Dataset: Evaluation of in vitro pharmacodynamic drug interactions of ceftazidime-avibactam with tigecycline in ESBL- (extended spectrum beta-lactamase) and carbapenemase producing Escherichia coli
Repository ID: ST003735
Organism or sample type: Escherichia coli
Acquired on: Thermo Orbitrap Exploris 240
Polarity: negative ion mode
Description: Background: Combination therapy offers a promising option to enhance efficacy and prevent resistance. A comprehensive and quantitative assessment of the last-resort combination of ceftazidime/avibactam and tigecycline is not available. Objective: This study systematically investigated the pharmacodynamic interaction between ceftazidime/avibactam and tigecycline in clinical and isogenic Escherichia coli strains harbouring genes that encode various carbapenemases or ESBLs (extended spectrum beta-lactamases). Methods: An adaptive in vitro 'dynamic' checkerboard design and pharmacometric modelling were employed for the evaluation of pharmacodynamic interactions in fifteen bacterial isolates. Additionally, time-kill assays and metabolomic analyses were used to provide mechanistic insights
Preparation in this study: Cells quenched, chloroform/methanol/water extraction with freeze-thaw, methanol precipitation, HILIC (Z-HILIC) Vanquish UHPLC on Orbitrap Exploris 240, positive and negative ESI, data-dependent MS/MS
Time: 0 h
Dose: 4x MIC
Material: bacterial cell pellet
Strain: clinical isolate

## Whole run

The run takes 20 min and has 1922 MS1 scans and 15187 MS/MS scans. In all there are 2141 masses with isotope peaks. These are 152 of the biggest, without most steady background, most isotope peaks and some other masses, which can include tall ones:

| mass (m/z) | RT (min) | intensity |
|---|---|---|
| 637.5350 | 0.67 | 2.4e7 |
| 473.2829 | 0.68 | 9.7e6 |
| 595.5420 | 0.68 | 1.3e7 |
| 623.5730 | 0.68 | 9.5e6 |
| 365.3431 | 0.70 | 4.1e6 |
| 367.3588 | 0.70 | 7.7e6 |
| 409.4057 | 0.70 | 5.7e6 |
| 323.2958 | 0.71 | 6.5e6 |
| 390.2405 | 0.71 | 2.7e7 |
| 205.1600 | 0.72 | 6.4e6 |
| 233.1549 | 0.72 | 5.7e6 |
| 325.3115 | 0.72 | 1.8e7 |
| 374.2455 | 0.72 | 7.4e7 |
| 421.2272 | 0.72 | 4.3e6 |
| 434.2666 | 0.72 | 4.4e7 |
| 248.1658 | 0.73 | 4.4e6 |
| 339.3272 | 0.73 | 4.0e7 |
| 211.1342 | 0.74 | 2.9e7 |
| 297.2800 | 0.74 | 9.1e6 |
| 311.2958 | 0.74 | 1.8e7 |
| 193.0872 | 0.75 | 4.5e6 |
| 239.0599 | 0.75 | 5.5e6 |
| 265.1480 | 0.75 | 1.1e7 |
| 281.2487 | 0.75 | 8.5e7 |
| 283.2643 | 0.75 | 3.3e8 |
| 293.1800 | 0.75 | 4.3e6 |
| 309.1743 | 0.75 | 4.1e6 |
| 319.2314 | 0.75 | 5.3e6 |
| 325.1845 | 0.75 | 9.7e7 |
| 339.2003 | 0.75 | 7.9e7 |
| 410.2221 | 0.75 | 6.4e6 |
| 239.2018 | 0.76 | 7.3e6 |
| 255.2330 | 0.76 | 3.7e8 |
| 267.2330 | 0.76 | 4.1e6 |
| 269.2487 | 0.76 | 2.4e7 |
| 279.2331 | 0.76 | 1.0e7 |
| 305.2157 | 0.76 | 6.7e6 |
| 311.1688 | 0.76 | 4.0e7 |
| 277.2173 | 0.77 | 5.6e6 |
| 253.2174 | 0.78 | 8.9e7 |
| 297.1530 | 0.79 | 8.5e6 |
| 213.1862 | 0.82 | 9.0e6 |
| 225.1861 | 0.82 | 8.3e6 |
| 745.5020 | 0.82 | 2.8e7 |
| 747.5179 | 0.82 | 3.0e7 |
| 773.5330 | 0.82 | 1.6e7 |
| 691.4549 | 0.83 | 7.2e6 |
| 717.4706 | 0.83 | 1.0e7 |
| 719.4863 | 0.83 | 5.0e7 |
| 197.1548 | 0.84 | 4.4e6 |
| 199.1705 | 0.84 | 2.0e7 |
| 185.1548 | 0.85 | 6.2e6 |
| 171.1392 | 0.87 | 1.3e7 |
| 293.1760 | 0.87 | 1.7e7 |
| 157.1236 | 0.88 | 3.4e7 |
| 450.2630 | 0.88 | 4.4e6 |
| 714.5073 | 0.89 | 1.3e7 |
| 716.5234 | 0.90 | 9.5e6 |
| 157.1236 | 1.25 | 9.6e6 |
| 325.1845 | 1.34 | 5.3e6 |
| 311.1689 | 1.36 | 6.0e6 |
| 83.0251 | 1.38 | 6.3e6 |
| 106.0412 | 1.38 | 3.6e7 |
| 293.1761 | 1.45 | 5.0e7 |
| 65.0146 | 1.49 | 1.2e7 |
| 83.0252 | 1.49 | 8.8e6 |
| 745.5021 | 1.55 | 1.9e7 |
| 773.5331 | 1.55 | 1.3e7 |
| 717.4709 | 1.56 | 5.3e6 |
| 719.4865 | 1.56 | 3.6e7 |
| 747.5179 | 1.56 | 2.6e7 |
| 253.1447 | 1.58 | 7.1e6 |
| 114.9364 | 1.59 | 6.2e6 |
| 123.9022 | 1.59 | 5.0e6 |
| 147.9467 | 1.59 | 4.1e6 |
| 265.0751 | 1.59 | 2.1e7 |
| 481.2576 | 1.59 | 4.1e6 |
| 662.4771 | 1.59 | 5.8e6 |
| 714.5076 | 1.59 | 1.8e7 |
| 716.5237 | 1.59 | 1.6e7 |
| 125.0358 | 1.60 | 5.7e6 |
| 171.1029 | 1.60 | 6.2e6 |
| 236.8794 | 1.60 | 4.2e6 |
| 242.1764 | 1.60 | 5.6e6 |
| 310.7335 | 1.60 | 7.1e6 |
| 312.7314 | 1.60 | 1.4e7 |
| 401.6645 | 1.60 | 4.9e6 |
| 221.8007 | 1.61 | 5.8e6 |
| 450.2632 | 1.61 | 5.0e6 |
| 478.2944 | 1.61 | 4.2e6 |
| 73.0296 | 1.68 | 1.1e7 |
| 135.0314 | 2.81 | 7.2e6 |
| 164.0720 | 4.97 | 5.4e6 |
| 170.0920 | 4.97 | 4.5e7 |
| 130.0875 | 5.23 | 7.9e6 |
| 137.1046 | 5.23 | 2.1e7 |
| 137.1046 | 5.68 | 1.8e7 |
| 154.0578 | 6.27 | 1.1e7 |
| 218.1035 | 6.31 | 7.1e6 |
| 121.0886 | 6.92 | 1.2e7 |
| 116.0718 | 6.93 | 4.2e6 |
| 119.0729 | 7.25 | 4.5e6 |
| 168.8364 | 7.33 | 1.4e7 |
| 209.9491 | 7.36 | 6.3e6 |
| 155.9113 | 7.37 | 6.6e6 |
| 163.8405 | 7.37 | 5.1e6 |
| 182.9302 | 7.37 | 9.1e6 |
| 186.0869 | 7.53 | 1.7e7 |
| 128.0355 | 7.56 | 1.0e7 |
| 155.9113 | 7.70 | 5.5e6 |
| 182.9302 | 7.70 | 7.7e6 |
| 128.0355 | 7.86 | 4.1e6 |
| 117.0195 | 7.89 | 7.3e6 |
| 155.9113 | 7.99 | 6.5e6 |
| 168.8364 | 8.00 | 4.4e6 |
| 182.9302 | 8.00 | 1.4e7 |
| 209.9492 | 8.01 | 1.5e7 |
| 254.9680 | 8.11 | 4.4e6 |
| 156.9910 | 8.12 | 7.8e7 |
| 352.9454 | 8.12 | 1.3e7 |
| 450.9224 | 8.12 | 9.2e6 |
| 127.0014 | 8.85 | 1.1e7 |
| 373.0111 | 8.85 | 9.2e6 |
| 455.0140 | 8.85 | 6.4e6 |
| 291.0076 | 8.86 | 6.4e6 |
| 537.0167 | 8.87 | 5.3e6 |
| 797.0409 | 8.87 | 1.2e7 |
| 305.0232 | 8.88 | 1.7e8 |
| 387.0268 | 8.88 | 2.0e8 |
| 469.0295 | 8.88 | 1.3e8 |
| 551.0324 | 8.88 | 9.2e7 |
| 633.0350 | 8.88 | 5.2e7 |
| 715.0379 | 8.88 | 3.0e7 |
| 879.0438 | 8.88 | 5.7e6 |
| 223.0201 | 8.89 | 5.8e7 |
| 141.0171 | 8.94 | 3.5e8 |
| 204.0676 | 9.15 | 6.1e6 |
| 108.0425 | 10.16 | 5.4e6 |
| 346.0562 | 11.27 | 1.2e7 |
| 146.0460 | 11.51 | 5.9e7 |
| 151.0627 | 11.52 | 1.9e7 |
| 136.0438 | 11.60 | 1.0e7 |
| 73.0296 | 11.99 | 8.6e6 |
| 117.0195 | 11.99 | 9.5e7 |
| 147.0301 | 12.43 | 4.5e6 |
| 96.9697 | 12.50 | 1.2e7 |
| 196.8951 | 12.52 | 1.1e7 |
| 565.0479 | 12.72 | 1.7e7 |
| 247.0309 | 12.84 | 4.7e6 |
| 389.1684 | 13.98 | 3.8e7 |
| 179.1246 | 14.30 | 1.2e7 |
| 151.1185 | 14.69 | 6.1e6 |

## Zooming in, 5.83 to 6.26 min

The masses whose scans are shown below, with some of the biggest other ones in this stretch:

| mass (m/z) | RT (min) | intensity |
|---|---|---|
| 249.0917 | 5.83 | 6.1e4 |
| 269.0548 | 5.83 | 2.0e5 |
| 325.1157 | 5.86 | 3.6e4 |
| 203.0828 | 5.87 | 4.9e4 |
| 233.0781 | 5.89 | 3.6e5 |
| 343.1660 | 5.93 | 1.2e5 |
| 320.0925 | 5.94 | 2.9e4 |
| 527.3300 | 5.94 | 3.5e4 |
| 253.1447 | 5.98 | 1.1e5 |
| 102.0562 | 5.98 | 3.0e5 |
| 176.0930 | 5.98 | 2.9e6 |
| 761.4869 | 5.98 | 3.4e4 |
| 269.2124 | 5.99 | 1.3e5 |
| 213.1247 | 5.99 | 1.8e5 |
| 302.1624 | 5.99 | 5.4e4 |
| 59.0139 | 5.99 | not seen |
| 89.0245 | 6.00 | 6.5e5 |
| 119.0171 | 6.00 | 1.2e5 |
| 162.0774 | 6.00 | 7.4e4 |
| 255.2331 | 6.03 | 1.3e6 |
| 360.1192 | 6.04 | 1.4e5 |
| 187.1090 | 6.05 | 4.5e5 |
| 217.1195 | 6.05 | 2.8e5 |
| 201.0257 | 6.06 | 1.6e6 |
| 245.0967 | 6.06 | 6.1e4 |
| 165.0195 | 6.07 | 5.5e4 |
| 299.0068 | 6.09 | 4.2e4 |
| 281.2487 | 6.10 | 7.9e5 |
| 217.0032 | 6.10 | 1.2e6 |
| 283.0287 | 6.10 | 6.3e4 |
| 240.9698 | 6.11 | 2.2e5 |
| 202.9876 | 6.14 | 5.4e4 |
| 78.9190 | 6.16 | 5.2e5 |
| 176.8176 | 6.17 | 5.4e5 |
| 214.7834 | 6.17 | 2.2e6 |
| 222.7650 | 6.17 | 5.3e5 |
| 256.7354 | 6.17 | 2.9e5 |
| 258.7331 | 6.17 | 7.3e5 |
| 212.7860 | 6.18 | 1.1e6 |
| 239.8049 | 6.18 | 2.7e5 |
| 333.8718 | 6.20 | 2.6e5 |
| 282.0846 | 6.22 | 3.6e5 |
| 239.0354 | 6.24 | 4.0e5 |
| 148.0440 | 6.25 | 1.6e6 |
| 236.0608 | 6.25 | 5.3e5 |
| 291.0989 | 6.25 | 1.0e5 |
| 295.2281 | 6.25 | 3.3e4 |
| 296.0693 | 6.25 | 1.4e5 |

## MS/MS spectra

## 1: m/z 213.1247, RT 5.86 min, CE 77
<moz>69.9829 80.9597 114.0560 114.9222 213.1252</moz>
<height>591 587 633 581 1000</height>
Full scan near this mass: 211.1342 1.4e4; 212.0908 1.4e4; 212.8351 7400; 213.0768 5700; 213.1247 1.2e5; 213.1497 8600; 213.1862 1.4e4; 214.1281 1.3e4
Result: Tentative composition C10H17N2O3-. Much of the strong signal is not assigned to this ion.

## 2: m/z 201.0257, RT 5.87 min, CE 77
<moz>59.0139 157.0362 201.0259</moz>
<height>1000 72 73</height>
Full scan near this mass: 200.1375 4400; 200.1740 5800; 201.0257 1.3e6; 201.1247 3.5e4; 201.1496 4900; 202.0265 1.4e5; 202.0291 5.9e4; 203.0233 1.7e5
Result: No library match. Candidate ion formulas, none certain: C5H13O4S2-, score 0.12.

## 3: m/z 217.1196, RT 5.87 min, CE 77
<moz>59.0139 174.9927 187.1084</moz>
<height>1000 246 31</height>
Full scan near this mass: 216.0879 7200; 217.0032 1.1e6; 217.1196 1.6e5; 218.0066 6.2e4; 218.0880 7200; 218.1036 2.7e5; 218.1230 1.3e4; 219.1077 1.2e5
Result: The ion is C9H17N2O4-.

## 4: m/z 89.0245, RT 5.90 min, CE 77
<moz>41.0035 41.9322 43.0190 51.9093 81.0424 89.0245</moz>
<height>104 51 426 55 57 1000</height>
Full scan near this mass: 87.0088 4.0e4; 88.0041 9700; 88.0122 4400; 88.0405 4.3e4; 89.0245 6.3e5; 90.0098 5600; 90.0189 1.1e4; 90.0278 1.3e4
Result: Fragment formulas: 43.0190 C2H3O-, 41.0035 C2HO-. The ion is C3H5O3-.

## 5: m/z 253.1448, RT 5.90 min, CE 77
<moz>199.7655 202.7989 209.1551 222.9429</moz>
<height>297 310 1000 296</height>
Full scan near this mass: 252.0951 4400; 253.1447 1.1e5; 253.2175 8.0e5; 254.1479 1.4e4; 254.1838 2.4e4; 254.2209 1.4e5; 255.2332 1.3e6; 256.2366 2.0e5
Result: Likely formula C14H22O4 ([M-H]-, ion C14H21O4-). The spectrum may be mixed.
Structure candidates for C14H22O4 [M-H]-, most likely first:
C=C1C(=O)OC(CCCCCCCC)C1C(=O)O 36%
4-methyl-2-octyl-5-oxo-2H-furan-3-carboxylic acid, CCCCCCCCC1OC(=O)C(C)=C1C(=O)O 3%
something else 61%

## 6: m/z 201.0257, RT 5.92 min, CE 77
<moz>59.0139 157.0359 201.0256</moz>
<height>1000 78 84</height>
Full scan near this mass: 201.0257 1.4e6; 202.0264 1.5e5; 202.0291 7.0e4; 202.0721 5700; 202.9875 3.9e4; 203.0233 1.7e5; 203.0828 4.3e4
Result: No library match. Candidate ion formulas, none certain: C5H13O4S2-, score 0.12.

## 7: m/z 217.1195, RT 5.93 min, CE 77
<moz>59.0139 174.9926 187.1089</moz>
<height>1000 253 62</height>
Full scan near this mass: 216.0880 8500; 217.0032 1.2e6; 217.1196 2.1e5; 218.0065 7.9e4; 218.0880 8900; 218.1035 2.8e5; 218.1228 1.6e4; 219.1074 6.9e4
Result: Peaks explained: 187.1089 C8H15N2O3-, 59.0139 C2H3O2-. The ion is C9H17N2O4-.

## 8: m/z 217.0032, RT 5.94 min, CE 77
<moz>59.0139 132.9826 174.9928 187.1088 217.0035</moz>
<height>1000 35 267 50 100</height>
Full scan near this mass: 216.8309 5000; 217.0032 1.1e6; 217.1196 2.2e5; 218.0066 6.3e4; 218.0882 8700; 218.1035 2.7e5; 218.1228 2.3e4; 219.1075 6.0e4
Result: Tentative composition C4H9O8S-. Another ion of the same compound would help confirm this.

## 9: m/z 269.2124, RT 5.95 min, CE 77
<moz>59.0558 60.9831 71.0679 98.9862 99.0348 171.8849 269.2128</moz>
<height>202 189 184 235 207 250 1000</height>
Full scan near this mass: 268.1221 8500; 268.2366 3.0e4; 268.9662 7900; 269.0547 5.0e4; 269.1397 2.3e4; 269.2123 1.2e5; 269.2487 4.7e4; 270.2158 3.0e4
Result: Tentative composition C16H29O3-. A better scan would help confirm this. The spectrum may be mixed.

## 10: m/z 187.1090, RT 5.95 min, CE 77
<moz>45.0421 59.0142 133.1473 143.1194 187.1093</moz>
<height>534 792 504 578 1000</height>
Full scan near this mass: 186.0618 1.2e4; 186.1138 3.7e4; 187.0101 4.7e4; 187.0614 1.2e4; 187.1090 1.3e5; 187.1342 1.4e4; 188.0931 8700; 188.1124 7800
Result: Likely formula C8H16N2O3 ([M-H]-, ion C8H15N2O3-).

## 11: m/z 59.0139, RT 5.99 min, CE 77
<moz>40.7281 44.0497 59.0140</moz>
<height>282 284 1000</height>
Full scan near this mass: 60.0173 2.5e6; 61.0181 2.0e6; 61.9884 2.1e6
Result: The ion is C2H3O2-. May be an in-source fragment.

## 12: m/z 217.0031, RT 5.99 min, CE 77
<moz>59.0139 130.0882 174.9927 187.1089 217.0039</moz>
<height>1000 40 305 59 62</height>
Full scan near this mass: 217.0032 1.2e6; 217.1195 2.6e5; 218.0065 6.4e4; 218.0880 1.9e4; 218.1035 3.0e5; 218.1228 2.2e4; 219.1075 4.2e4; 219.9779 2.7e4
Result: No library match. No formula scored well. Mass differences fit C2H2O to 174.9927.

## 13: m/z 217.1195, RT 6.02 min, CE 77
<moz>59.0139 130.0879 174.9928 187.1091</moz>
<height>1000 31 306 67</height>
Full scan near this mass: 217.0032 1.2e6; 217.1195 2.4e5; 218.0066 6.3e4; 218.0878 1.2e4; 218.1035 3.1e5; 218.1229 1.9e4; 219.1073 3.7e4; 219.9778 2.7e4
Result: Fragments: 187.1091 C8H15N2O3-, 59.0139 C2H3O2-. The ion is C9H17N2O4-.

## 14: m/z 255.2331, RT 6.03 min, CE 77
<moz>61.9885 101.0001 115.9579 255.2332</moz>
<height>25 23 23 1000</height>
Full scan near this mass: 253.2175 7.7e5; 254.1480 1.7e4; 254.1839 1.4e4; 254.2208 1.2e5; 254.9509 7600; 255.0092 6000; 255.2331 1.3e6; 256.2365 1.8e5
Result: Tentative composition C16H31O2-.

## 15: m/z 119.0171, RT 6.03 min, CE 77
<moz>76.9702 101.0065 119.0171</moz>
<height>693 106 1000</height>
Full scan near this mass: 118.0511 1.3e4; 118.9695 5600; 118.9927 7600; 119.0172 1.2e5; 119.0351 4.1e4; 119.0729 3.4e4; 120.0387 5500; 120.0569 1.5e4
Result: The ion is C4H7O2S-. A better scan would help confirm this.

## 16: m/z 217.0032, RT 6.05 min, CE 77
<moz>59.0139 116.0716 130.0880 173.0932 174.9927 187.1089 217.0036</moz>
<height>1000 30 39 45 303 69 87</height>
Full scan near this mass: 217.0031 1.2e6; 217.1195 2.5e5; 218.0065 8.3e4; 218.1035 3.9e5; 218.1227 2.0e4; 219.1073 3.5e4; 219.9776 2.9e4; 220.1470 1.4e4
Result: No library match. Candidate ion formulas, none certain: C4H11O6P2-, score 0.19. Mass differences fit C2H2O to 174.9927.

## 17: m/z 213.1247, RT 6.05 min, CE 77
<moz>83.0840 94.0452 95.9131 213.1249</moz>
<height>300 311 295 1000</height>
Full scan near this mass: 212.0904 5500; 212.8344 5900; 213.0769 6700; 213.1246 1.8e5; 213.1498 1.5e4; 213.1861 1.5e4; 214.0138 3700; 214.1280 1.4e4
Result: Tentative composition C10H17N2O3-.

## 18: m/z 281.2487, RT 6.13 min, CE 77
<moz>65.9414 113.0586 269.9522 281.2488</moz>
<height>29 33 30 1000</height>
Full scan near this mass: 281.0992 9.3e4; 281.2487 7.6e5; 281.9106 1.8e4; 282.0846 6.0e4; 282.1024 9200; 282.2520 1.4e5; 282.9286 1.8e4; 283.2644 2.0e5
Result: The ion is C18H33O2-.

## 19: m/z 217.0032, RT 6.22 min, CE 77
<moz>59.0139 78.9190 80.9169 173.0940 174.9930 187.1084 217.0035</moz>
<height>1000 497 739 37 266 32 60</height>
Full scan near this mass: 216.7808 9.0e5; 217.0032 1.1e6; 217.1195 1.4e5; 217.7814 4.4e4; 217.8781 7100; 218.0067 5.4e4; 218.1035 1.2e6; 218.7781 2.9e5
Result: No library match. No formula scored well. Mass differences fit C2H2O to 174.9930.

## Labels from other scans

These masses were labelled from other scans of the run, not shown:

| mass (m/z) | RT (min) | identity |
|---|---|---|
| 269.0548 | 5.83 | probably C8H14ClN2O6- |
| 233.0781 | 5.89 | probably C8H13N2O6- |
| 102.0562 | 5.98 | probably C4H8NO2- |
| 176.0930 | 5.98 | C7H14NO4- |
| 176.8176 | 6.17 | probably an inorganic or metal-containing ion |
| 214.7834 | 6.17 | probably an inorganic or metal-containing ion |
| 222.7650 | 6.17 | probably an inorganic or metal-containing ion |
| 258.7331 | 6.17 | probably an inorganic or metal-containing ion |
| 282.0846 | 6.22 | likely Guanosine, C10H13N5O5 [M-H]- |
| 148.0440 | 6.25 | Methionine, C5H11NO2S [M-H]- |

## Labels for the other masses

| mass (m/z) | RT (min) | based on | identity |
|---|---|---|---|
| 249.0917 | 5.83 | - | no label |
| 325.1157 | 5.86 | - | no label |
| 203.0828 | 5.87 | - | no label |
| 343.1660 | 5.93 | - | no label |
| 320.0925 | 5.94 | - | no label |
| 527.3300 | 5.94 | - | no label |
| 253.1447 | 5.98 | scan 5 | probably C14H22O4 [M-H]- (the spectrum may be mixed) |
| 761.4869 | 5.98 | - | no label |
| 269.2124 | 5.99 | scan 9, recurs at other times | tentatively C16H29O3- (the spectrum may be mixed) (perhaps background, or a peak's tail) |
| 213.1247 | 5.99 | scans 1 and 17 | tentatively C10H17N2O3- (the spectrum may be mixed) |
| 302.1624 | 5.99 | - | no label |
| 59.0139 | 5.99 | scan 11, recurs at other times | probably C2H3O2- (not in the survey scan, so doubtful) (perhaps background, or a peak's tail) |
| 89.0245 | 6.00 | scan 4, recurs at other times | C3H5O3- (perhaps background, or a peak's tail) |
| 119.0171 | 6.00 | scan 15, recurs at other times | probably C4H7O2S- (perhaps background, or a peak's tail) |
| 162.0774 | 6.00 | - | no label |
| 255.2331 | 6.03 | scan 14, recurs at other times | tentatively C16H31O2- (perhaps background, or a peak's tail) |
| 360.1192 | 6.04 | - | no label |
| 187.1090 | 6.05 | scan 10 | probably C8H16N2O3 [M-H]- |
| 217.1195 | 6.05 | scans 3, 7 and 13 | C9H17N2O4- |
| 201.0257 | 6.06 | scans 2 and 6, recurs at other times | no label (perhaps background, or a peak's tail) |
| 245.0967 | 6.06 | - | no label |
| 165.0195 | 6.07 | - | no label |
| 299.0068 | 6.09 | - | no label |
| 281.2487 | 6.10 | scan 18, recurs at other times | probably C18H33O2- (perhaps background, or a peak's tail) |
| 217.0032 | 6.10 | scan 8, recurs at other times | tentatively C4H9O8S- (perhaps background, or a peak's tail) |
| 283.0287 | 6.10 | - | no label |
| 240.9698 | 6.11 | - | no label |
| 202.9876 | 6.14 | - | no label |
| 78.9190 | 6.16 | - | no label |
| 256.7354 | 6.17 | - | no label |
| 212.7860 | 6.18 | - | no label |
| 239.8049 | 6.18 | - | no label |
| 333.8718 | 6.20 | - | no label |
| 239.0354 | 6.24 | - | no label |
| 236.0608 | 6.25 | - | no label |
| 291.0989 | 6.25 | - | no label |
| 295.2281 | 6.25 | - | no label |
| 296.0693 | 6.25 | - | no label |